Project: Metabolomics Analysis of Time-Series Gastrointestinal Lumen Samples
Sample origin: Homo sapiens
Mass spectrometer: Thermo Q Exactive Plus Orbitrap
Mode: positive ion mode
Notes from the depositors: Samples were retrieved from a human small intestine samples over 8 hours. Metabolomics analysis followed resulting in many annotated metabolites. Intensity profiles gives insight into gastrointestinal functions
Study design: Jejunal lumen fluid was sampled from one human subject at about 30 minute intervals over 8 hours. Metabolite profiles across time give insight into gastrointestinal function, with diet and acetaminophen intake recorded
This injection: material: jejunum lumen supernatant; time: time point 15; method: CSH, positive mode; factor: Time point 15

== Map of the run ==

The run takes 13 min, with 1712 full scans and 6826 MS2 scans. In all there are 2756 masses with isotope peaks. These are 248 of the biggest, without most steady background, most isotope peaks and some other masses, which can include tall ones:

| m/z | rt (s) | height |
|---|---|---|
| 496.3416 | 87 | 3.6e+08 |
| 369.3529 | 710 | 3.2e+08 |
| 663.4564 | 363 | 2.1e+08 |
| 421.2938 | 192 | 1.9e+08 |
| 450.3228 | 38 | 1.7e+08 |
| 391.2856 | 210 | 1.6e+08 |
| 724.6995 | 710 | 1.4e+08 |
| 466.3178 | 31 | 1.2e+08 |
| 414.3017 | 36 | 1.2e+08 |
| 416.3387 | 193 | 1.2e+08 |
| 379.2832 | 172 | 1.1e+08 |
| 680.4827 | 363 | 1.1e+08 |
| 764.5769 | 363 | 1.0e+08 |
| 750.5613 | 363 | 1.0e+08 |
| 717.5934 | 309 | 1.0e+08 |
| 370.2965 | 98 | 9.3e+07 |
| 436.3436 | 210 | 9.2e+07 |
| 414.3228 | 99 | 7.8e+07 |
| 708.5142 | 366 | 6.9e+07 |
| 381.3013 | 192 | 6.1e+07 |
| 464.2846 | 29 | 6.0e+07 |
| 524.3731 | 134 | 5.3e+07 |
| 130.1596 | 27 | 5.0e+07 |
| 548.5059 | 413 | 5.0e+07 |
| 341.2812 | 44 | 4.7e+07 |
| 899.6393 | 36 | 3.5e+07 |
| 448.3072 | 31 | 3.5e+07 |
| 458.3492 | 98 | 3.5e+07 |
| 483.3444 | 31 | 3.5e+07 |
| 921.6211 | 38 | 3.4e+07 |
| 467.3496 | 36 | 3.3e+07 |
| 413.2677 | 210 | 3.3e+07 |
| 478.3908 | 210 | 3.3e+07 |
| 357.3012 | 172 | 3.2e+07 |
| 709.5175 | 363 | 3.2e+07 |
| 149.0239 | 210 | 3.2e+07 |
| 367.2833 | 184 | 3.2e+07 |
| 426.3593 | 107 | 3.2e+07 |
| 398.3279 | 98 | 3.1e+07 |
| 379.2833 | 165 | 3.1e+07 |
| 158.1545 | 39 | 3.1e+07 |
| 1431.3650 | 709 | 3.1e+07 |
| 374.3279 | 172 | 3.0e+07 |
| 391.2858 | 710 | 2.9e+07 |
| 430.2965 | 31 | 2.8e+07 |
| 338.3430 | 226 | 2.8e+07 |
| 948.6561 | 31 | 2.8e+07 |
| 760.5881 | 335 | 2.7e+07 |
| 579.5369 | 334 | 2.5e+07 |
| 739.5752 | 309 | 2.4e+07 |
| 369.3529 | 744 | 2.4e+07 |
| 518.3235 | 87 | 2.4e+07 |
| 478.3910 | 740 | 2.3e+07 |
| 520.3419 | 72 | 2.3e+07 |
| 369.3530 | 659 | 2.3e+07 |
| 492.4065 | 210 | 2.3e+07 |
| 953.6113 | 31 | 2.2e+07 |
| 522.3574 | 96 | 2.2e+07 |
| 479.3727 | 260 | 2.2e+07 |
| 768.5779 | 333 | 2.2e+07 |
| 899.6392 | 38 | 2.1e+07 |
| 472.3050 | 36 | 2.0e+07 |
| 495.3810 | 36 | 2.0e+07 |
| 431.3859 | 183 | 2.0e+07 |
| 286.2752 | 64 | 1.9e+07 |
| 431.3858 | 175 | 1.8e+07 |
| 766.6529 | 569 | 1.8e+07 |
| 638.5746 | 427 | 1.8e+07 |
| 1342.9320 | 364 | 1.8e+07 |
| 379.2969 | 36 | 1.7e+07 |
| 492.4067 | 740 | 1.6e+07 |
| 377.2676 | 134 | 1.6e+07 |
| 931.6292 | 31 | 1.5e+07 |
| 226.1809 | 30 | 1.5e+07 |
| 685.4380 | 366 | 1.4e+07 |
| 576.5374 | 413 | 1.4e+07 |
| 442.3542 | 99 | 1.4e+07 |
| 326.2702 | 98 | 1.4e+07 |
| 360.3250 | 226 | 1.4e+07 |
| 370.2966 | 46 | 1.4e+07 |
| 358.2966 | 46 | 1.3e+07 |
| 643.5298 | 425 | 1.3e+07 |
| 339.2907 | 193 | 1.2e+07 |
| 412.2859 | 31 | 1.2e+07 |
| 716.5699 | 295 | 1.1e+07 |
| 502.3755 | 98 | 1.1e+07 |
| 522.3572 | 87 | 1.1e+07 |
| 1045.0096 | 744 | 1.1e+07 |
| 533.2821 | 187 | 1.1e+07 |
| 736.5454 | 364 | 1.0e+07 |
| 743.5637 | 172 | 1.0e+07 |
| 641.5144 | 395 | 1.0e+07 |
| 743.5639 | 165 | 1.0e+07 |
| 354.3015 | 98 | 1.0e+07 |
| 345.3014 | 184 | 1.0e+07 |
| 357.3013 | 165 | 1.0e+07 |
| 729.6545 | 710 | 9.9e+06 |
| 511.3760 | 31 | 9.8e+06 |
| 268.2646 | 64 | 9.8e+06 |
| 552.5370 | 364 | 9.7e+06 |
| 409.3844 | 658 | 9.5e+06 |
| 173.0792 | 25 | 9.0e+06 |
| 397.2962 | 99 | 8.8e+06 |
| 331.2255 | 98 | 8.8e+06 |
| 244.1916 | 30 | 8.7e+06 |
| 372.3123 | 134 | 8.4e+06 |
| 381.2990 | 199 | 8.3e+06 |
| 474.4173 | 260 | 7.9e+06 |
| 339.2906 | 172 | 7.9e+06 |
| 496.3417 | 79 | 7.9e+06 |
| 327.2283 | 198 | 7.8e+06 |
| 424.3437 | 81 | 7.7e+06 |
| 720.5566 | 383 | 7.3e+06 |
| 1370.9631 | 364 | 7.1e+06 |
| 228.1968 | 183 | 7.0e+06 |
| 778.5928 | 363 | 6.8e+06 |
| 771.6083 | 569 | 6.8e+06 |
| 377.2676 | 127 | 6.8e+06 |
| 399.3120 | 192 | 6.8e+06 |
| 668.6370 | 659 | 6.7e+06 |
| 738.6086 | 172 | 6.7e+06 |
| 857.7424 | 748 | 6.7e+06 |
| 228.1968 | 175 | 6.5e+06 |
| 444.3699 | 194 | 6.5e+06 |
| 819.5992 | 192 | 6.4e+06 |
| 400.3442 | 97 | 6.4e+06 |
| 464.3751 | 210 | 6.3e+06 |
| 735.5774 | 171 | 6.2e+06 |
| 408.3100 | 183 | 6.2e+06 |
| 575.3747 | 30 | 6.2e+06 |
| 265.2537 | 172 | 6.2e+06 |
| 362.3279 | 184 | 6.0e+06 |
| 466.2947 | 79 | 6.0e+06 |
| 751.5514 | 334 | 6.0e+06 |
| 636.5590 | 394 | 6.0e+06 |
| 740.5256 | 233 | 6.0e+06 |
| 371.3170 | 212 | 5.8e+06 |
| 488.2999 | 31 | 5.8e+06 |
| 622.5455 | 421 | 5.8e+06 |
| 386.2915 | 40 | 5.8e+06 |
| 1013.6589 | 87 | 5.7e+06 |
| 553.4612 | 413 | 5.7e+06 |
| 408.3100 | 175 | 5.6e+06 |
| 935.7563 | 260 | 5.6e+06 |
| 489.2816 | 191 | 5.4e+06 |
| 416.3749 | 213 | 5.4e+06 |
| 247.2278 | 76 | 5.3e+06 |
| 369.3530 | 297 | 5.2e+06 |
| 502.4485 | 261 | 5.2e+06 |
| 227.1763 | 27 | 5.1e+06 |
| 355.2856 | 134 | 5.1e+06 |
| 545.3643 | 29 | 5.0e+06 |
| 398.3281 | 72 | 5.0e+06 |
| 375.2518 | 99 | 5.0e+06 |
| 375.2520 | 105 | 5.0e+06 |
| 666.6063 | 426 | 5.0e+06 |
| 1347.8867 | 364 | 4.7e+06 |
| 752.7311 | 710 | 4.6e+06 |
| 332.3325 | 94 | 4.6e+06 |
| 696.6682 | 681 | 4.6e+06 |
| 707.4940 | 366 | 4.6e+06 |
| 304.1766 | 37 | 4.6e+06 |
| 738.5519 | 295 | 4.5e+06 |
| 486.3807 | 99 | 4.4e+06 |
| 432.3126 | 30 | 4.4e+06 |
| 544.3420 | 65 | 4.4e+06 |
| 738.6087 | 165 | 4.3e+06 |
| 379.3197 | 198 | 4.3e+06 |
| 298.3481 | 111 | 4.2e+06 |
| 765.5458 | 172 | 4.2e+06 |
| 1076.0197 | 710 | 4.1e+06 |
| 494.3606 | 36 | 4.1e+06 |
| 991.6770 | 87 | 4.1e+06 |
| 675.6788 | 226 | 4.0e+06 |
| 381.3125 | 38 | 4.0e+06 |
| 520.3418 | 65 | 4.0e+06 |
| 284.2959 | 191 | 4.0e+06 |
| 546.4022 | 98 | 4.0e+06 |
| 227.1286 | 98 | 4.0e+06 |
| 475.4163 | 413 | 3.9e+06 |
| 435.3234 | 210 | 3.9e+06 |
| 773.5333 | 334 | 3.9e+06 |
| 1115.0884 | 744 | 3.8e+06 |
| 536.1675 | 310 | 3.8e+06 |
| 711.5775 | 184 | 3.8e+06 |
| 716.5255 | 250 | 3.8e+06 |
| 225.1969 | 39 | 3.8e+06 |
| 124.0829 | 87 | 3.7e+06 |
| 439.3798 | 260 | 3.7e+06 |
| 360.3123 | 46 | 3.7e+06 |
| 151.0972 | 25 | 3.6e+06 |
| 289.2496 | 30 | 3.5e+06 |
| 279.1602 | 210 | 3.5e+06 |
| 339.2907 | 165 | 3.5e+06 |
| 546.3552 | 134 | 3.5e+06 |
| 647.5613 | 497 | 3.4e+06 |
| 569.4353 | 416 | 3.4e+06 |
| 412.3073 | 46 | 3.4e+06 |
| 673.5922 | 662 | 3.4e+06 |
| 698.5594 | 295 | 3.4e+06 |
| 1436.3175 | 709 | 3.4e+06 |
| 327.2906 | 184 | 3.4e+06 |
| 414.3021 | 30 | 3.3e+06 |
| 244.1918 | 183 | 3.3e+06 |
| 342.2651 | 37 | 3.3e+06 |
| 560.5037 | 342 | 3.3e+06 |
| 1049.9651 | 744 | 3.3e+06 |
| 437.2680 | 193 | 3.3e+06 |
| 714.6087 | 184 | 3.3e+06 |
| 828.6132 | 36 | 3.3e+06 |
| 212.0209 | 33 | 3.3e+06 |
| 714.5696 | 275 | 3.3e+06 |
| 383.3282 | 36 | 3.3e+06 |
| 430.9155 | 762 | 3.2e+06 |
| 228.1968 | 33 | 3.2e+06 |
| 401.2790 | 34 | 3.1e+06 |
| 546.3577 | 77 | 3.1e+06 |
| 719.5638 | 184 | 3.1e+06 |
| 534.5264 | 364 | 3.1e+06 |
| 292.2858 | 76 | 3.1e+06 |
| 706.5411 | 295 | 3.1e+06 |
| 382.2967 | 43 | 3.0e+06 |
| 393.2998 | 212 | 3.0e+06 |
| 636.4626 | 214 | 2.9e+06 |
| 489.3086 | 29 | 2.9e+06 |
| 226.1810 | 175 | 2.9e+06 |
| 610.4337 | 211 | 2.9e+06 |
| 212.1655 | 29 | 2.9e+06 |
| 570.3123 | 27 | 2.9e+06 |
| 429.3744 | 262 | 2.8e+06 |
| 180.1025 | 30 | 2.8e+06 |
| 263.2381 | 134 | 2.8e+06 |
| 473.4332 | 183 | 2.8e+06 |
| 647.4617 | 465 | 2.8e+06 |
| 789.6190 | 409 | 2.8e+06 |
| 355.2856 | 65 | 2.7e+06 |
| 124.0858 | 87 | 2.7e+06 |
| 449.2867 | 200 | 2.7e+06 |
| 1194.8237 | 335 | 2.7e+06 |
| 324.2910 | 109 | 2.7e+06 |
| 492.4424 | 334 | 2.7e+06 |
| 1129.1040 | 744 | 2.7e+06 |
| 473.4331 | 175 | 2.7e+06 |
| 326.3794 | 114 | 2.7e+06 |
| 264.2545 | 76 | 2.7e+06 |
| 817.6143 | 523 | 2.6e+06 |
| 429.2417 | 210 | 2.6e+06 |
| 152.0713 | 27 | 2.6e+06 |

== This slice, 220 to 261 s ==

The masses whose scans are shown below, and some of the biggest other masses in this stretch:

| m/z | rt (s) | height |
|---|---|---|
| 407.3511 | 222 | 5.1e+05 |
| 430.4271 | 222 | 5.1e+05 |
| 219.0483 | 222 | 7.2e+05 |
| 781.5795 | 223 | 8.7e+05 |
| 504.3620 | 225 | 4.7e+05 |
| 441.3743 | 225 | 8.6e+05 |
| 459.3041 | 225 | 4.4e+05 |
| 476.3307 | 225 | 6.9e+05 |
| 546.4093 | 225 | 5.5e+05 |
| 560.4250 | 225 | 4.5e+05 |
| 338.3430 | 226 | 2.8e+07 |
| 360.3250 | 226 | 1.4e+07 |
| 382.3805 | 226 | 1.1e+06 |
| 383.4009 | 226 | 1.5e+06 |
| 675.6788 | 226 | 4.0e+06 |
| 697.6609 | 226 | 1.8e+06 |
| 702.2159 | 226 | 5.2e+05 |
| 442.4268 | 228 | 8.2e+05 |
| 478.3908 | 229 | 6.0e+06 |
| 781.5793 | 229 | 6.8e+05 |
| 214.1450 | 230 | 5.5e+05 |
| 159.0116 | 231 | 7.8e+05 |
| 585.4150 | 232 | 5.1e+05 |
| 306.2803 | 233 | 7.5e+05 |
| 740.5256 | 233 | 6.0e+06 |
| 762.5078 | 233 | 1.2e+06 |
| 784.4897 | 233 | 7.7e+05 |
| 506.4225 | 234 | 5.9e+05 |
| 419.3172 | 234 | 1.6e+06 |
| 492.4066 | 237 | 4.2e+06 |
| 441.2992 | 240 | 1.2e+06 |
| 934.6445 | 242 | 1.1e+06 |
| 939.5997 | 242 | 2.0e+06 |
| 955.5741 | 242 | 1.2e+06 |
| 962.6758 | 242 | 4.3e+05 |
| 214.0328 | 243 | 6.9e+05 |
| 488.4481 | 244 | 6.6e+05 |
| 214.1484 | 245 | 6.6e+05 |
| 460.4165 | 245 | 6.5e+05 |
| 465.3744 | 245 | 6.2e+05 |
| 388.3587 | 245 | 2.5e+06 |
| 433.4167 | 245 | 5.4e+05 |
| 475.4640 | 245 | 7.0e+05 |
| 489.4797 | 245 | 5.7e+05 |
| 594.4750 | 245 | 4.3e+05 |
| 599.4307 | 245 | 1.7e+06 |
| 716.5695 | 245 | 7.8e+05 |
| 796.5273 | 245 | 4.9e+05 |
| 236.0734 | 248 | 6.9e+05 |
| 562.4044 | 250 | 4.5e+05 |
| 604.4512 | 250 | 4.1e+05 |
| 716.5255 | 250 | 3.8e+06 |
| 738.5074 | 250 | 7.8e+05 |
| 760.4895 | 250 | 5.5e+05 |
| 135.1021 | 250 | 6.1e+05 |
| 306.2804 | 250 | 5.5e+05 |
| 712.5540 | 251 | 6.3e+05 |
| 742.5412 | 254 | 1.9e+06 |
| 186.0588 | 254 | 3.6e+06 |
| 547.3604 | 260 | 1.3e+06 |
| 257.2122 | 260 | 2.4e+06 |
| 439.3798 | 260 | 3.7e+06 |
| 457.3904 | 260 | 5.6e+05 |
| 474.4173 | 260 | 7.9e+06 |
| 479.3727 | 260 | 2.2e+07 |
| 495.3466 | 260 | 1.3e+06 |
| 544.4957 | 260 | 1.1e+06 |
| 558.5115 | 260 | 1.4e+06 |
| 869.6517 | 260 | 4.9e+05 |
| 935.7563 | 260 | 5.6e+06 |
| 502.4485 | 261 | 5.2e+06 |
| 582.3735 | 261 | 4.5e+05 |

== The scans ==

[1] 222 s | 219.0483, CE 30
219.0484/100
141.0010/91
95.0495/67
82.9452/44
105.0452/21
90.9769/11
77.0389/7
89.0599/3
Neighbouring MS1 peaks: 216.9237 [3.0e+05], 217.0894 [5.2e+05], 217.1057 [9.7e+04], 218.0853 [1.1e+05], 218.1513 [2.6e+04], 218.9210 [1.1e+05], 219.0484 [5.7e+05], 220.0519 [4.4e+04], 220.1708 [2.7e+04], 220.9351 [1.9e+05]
Assigned product ions: 141.0010 C6H5O2S+, 95.0495 C6H7O+. Likely Diphenylsulfone, O=S(=O)(c1ccccc1)c1ccccc1 (C12H10O2S, [M+H]+). (p = 0.87). Likely class: Benzene and substituted derivatives.
Possible structures for C12H10O2S [M+H]+ (probability):
Diphenylsulfone, O=S(=O)(c1ccccc1)c1ccccc1 0.87
other 0.13

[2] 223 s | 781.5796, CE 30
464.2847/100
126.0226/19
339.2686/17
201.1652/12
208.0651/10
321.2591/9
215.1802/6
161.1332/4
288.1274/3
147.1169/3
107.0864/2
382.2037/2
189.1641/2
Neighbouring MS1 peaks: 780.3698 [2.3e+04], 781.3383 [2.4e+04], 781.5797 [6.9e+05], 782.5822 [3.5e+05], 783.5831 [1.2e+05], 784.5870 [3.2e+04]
C44H81N2O7S+; most likely C44H77NO7S as [M+NH4]+. No structure assigned. (p = 0.77).
Possible structures for C44H77NO7S [M+NH4]+ (probability):
CCCCCCCCC=CCCCCCCCC(=O)OC1CCC2(C)C(CCC3C2CC(O)C2(C)C(C(C)CCC(=O)NCCS(=O)(=O)O)CCC32)C1 0.45
CCCCCCCCC=CCCCCCCCC(=O)OC1CCC2(C)C(C1)CC(O)C1C2CCC2(C)C(C(C)CCC(=O)NCCS(=O)(=O)O)CCC12 (in silico) 0.06
other 0.49

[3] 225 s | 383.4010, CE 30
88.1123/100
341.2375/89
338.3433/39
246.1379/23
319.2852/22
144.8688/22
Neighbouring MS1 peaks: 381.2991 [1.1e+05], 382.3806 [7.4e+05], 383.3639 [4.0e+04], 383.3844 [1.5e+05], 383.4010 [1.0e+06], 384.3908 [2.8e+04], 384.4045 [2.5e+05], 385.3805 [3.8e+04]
Ion formula probably C24H51N2O+. A better scan would help confirm this.

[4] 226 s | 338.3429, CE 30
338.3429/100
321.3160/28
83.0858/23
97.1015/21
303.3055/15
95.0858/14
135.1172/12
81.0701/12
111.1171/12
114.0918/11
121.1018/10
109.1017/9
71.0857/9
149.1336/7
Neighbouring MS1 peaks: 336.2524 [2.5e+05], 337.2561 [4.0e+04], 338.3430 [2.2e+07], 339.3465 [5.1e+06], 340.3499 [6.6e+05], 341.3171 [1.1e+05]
Assigned ions: 321.3160 C22H41O+, 97.1015 C7H13+, 83.0858 C6H11+. The ion is C22H44NO+. (p = 1.00) Likely class: Fatty Acyls. May be an in-source fragment.

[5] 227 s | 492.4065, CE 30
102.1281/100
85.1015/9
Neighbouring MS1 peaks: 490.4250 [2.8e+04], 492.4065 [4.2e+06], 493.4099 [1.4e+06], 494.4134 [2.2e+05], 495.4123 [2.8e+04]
Ion formula probably C30H54NO4+. (p = 0.81)

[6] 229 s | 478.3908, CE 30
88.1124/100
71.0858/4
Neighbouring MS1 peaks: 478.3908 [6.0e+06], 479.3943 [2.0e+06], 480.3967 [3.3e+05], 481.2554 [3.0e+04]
Ion formula probably C29H52NO4+. (p = 0.81)

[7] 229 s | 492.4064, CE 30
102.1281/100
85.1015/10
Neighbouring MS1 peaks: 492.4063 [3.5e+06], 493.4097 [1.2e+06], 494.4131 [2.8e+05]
Ion formula probably C30H54NO4+. (p = 0.80)

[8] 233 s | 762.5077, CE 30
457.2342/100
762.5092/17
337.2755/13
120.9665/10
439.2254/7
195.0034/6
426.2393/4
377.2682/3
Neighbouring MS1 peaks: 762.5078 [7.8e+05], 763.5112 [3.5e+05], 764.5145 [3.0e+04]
Tentatively LNAPE 18:2/N-18:2, CCCCCC=CCC=CCCCCCCCC(=O)NCCOP(=O)(O)OCC(O)COC(=O)CCCCCCCC=CCC=CCCCCC or a related isomer (C41H74NO8P, [M+Na]+). (p = 0.66) Likely class: Glycerophospholipids.

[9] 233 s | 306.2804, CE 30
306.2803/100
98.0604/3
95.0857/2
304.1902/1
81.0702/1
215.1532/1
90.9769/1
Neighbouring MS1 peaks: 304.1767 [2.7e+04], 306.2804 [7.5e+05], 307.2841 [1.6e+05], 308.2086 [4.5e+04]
Fragment formulas: 98.0604 C5H8NO+, 95.0857 C7H11+, 81.0702 C6H9+. The ion is C20H36NO+. May be an in-source fragment. (p = 1.00)

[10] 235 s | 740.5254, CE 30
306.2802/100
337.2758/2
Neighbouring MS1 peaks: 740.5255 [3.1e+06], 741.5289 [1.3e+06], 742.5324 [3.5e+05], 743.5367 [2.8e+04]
Comes out with scan 8, and together they fit one molecule, C41H74NO8P, as [M+Na]+ there and [M+H]+ here. Likely LNAPE 18:2/N-18:2, CCCCCC=CCC=CCCCCCCCC(=O)NCCOP(=O)(O)OCC(O)COC(=O)CCCCCCCC=CCC=CCCCCC or a close isomer (C41H74NO8P, [M+H]+). (p = 0.73) Likely class: Glycerophospholipids.

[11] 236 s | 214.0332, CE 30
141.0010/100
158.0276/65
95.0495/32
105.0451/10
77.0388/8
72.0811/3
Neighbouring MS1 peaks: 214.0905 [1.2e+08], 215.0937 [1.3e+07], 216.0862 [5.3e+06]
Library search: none. No confident formula. The spectrum may be mixed.

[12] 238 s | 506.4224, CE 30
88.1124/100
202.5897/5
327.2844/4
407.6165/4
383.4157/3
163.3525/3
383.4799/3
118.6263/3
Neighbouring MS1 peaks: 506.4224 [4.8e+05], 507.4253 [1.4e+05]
Ion formula probably C31H56NO4+. A better scan would help confirm this. (p = 0.70)

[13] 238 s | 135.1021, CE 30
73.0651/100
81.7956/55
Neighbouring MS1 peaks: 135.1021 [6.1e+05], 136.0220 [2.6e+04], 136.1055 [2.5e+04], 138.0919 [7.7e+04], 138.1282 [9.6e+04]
C6H15O3+; most likely C6H14O3 as [M+H]+. No structure assigned. (p = 0.79). Likely class: Organooxygen compounds. A better scan would help confirm this.
Possible structures for C6H14O3 [M+H]+ (probability):
2-(2-Ethoxyethoxy)ethanol, CCOCCOCCO 0.28
other 0.72

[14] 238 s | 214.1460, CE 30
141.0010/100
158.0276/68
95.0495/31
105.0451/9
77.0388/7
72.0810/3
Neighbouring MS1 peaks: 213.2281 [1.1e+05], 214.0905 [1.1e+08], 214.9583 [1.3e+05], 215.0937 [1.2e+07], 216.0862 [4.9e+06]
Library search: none. No confident formula. Fragments with one fitting formula: 95.0495 C6H7O+. The spectrum may be mixed.

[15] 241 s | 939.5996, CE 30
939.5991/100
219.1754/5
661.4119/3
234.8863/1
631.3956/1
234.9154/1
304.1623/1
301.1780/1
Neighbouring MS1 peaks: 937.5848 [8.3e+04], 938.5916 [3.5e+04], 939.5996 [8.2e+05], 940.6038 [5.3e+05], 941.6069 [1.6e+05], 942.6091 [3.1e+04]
Assigned ions: 661.4119 C41H57O7+, 219.1754 C15H23O+. Likely CC(C)(C)c1cc(CCC(=O)OCC(CO)(COC(=O)CCc2cc(C(C)(C)C)c(O)c(C(C)(C)C)c2)COC(=O)CCc2cc(C(C)(C)C)c(O)c(C(C)(C)C)c2)cc(C(C)(C)C)c1O (C56H84O10, [M+Na]+). (p = 0.72).
Possible structures for C56H84O10 [M+Na]+ (probability):
CC(C)(C)c1cc(CCC(=O)OCC(CO)(COC(=O)CCc2cc(C(C)(C)C)c(O)c(C(C)(C)C)c2)COC(=O)CCc2cc(C(C)(C)C)c(O)c(C(C)(C)C)c2)cc(C(C)(C)C)c1O 0.72
other 0.28

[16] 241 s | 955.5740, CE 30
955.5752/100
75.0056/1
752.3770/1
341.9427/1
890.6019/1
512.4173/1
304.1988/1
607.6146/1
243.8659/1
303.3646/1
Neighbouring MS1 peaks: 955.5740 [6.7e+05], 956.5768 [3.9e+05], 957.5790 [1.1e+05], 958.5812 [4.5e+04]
Elutes with scan 15, and together they fit one molecule, C56H84O10, as [M+Na]+ there and [M+K]+ here. That would make the ion C56H84KO10+.

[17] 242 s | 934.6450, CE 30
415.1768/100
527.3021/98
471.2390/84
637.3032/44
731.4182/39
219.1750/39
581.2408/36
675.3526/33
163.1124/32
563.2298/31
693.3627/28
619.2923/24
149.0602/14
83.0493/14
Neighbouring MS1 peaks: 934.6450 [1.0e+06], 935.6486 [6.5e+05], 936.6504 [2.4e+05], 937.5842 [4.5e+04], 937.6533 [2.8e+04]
Appears at about the same time as scan 15, and together they fit one molecule, C56H84O10, as [M+Na]+ there and [M+NH4]+ here. Fragments: 637.3032 C36H45O10+, 527.3021 C31H43O7+, 471.2390 C27H35O7+, 415.1768 C23H27O7+. Likely CC(C)(C)c1cc(CCC(=O)OCC(CO)(COC(=O)CCc2cc(C(C)(C)C)c(O)c(C(C)(C)C)c2)COC(=O)CCc2cc(C(C)(C)C)c(O)c(C(C)(C)C)c2)cc(C(C)(C)C)c1O (C56H84O10, [M+NH4]+). (p = 0.74).
Possible structures for C56H84O10 [M+NH4]+ (probability):
CC(C)(C)c1cc(CCC(=O)OCC(CO)(COC(=O)CCc2cc(C(C)(C)C)c(O)c(C(C)(C)C)c2)COC(=O)CCc2cc(C(C)(C)C)c(O)c(C(C)(C)C)c2)cc(C(C)(C)C)c1O 0.74
other 0.26

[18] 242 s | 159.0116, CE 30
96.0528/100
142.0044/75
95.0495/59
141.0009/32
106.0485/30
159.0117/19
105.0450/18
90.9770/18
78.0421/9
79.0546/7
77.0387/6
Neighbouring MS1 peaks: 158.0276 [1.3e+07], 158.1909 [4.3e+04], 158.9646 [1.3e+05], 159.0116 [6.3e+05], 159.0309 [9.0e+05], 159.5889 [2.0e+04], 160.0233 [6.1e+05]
The ion is C6H7O3S+. Some main peaks are unassigned, so the spectrum may be mixed. The spectrum may be mixed.

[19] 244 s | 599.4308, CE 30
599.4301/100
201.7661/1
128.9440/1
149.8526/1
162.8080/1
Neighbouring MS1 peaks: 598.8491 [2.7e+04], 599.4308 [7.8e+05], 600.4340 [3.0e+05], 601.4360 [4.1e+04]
The ion is C35H60NaO6+. This ion alone may not settle the call.

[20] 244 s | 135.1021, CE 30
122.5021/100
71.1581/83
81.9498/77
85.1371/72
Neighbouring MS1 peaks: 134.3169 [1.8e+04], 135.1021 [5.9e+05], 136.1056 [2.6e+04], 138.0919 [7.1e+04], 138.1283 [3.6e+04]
The ion is C6H15O3+. A better scan would help confirm this. Some main peaks are unassigned, so the spectrum may be mixed.

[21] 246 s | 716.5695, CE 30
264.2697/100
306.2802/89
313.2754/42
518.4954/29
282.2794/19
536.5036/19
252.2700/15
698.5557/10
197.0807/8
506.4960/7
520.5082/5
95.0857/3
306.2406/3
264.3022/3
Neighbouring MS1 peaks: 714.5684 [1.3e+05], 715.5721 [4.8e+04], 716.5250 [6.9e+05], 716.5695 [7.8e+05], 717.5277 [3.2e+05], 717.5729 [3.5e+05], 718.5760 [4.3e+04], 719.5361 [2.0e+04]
C40H78NO9+; most likely C40H77NO9 as [M+H]+. No structure assigned. (p = 0.97)

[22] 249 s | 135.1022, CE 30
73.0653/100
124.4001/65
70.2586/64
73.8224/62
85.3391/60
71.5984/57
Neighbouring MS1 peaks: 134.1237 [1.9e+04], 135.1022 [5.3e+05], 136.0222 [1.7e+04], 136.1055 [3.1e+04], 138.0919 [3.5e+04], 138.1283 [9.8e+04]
The ion is C6H15O3+. A better scan would help confirm this. Some main peaks are unassigned, so the spectrum may be mixed.

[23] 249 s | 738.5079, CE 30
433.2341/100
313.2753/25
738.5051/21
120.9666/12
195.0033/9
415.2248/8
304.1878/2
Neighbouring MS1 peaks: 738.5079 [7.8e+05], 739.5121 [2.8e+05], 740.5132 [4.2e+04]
Assigned product ions: 433.2341 C19H39NaO7P+, 313.2753 C19H37O3+. Likely LNAPE 16:0/N-18:2, CCCCCC=CCC=CCCCCCCCC(=O)NCCOP(=O)(O)OCC(O)COC(=O)CCCCCCCCCCCCCCC or a close isomer (C39H74NO8P, [M+Na]+). (p = 0.76) Likely class: Glycerophospholipids.

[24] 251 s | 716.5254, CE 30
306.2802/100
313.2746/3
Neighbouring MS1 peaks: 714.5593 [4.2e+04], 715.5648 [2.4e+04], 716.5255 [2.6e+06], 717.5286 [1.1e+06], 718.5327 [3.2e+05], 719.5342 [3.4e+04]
Elutes with scan 23, and the two masses fit one molecule, C39H74NO8P, as [M+Na]+ there and [M+H]+ here. A weak lead: PE 34:2, C39H74NO8P, [M+H]+. (p = 0.68)

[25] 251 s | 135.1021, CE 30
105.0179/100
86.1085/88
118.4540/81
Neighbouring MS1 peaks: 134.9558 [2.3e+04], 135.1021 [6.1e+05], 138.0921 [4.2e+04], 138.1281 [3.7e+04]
Ion formula probably C6H15O3+. A better scan would help confirm this. Some main peaks are unassigned, so the spectrum may be mixed.

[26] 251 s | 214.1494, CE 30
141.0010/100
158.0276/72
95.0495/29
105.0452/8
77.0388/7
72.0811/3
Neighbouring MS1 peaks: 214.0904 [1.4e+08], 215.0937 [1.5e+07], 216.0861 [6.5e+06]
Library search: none. No confident formula. The spectrum may be mixed.

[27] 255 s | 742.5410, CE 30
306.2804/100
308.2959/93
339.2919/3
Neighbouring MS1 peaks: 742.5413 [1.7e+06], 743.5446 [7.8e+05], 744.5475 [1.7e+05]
Likely LNAPE 18:1/N-18:2, CCCCCC=CCC=CCCCCCCCC(=O)NCCOP(=O)(O)OCC(O)COC(=O)CCCCCCCC=CCCCCCCCC or a close isomer (C41H76NO8P, [M+H]+). (p = 0.82). Likely class: Glycerophospholipids.
Possible structures for C41H76NO8P [M+H]+ (probability):
LNAPE 18:1/N-18:2, CCCCCC=CCC=CCCCCCCCC(=O)NCCOP(=O)(O)OCC(O)COC(=O)CCCCCCCC=CCCCCCCCC 0.35
CCCCCC=CCC=CCCCCCCCC(=O)NCCOP(=O)(O)OCC(O)COC(=O)CCCCCCCCCC=CCCCCCC 0.15
CCCCCC=CCC=CCCCCCCCC(=O)NCCOP(=O)(O)OCC(O)COC(=O)CCCCC=CCCCCCCCCCCC 0.15
CCCCCC=CCC=CCCCCCCCC(=O)NCCOP(=O)(O)OCC(COC=CCCCCCCCCCCCC)OC(=O)CCC 0.06
CCCCCC=CCC=CCCCCCCCC(=O)NCCOP(=O)(O)OCC(COC=CCCCCCCCCCCC(C)C)OC(=O)CC 0.06
other 0.23

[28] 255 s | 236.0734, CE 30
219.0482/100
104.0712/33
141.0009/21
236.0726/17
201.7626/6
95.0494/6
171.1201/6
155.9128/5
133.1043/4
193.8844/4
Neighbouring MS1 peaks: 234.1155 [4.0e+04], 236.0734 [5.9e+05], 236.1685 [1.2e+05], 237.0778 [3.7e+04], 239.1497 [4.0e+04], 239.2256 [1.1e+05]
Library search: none. No confident formula. Fragments with one fitting formula: 104.0712 C4H10NO2+, 95.0494 C6H7O+.

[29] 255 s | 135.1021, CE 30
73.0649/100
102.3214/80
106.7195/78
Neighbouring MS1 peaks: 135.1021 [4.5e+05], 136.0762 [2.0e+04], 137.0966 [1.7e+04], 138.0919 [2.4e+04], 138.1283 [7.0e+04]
The ion is C6H15O3+. A better scan would help confirm this.

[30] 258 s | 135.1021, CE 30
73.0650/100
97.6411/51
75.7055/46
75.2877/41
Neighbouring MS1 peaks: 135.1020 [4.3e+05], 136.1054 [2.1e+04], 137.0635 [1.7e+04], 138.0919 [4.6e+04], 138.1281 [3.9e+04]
The ion is C6H15O3+. A better scan would help confirm this. Some main peaks are unassigned, so the spectrum may be mixed.

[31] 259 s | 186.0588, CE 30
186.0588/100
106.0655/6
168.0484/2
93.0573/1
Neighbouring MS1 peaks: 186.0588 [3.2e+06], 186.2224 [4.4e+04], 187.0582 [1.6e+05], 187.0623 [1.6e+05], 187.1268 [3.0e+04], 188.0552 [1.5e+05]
Ion formula probably C8H12NO2S+. This spectrum alone may not be enough to confirm it. (p = 0.66)

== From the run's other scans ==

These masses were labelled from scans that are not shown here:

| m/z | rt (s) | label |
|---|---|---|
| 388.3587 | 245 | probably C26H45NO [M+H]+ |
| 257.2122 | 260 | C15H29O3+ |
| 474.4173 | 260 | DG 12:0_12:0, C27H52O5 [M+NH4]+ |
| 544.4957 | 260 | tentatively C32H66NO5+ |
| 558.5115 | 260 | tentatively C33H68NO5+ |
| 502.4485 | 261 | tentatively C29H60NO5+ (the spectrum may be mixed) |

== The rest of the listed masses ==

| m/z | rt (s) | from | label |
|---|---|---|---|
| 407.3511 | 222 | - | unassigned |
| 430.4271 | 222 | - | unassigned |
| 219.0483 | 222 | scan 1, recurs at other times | likely Diphenylsulfone, C12H10O2S [M+H]+, usually a lab contaminant (perhaps background, or a peak's tail) |
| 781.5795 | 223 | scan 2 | probably C44H77NO7S [M+NH4]+ |
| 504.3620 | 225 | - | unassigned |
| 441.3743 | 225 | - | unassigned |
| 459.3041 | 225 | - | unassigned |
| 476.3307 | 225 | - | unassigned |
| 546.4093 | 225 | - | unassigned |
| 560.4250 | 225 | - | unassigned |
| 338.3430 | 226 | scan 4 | C22H44NO+, which with 360.3250, 675.6788 and 697.6609 fits [M+H]+ of C22H43NO |
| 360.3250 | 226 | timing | probably [M+Na]+ of the molecule that gives 338.3430 (C22H43NO) |
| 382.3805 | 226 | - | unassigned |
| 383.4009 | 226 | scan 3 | tentatively C24H51N2O+ |
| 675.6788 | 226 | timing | probably [2M+H]+ of the molecule that gives 338.3430 (C22H43NO) |
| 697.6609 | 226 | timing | probably [2M+Na]+ of the molecule that gives 338.3430 (C22H43NO) |
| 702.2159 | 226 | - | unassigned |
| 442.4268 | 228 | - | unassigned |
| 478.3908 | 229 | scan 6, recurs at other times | tentatively C29H52NO4+ (perhaps background, or a peak's tail) |
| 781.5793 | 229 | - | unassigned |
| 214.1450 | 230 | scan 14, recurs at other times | unassigned (perhaps background, or a peak's tail) |
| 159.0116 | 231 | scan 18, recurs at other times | probably C6H7O3S+ (the spectrum may be mixed) (perhaps background, or a peak's tail) |
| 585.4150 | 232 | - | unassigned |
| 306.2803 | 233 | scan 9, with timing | C20H36NO+, probably an in-source fragment of the molecule that gives 740.5256 (likely LNAPE 18:2/N-18:2 or an isomer) |
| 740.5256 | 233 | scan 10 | likely LNAPE 18:2/N-18:2 or an isomer, C41H74NO8P [M+H]+ |
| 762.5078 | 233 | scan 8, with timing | probably [M+Na]+ of the molecule that gives 740.5256 (likely LNAPE 18:2/N-18:2 or an isomer) |
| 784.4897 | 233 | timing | probably [M+2Na-H]+ of the molecule that gives 740.5256 (likely LNAPE 18:2/N-18:2 or an isomer) |
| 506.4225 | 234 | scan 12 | tentatively C31H56NO4+ |
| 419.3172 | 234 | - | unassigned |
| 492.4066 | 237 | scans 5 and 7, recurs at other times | tentatively C30H54NO4+ (perhaps background, or a peak's tail) |
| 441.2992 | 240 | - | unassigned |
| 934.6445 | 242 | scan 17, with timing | probably [M+NH4]+ of the molecule that gives 939.5997 (C56H84O10), usually a lab contaminant |
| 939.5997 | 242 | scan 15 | likely CC(C)(C)c1cc(CCC(=O)OCC(CO)(COC(=O)CCc2cc(C(C)(C)C)c(O)c(C(C)(C)C)c2)COC(=O)CCc2cc(C(C)(C)C)c(O)c(C(C)(C)C)c2)cc(C(C)(C)C)c1O, C56H84O10 [M+Na]+, usually a lab contaminant |
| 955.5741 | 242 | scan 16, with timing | probably [M+K]+ of the molecule that gives 939.5997 (C56H84O10), usually a lab contaminant |
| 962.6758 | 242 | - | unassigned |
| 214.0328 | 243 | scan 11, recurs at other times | unassigned (perhaps background, or a peak's tail) |
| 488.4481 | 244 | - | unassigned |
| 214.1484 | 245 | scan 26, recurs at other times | unassigned (perhaps background, or a peak's tail) |
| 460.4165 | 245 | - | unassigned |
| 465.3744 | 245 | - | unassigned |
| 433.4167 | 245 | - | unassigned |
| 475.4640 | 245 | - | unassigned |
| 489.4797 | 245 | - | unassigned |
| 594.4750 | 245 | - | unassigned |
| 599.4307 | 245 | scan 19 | probably C35H60NaO6+ |
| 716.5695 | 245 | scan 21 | probably C40H77NO9 [M+H]+ |
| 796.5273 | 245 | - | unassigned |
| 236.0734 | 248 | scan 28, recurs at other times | unassigned (perhaps background, or a peak's tail) |
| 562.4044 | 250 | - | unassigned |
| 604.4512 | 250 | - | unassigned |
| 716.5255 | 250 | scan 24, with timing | probably [M+H]+ of the molecule that gives 738.5074 (likely LNAPE 16:0/N-18:2 or an isomer) |
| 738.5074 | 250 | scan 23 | likely LNAPE 16:0/N-18:2 or an isomer, C39H74NO8P [M+Na]+ |
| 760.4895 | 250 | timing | probably [M+2Na-H]+ of the molecule that gives 738.5074 (likely LNAPE 16:0/N-18:2 or an isomer) |
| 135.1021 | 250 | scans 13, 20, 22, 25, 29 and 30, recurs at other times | probably C6H14O3 [M+H]+ (perhaps background, or a peak's tail) |
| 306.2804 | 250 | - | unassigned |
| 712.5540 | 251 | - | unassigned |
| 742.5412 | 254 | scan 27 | likely LNAPE 18:1/N-18:2 or an isomer, C41H76NO8P [M+H]+ |
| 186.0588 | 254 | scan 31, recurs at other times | tentatively C8H12NO2S+ (perhaps background, or a peak's tail) |
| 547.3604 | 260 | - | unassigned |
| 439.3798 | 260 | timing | probably [M+H-H2O]+ of the molecule that gives 474.4173 (DG 12:0_12:0) |
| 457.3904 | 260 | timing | probably [M+H]+ of the molecule that gives 474.4173 (DG 12:0_12:0) |
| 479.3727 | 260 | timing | probably [M+Na]+ of the molecule that gives 474.4173 (DG 12:0_12:0) |
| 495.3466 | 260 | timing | probably [M+K]+ of the molecule that gives 474.4173 (DG 12:0_12:0) |
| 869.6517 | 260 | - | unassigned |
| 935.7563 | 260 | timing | probably [2M+Na]+ of the molecule that gives 474.4173 (DG 12:0_12:0) |
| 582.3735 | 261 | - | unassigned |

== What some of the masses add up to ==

- At 226 s, 4 masses probably come from one molecule, C22H43NO: 338.3430 [M+H]+, 360.3250 [M+Na]+, 675.6788 [2M+H]+ and 697.6609 [2M+Na]+.
- At 233 s, 4 masses probably come from one molecule, likely LNAPE 18:2/N-18:2 or an isomer (C41H74NO8P): 740.5256 [M+H]+, 762.5078 [M+Na]+, 784.4897 [M+2Na-H]+ and 306.2803 fragment.
- At 242 s, 3 masses probably come from one molecule, likely CC(C)(C)c1cc(CCC(=O)OCC(CO)(COC(=O)CCc2cc(C(C)(C)C)c(O)c(C(C)(C)C)c2)COC(=O)CCc2cc(C(C)(C)C)c(O)c(C(C)(C)C)c2)cc(C(C)(C)C)c1O (C56H84O10), usually a lab contaminant: 939.5997 [M+Na]+, 934.6445 [M+NH4]+ and 955.5741 [M+K]+.
- At 250 s, 3 masses probably come from one molecule, likely LNAPE 16:0/N-18:2 or an isomer (C39H74NO8P): 738.5074 [M+Na]+, 716.5255 [M+H]+ and 760.4895 [M+2Na-H]+.
- At 260 s, 6 masses probably come from one molecule, DG 12:0_12:0 (C27H52O5): 474.4173 [M+NH4]+, 457.3904 [M+H]+, 479.3727 [M+Na]+, 495.3466 [M+K]+, 439.3798 [M+H-H2O]+ and 935.7563 [2M+Na]+.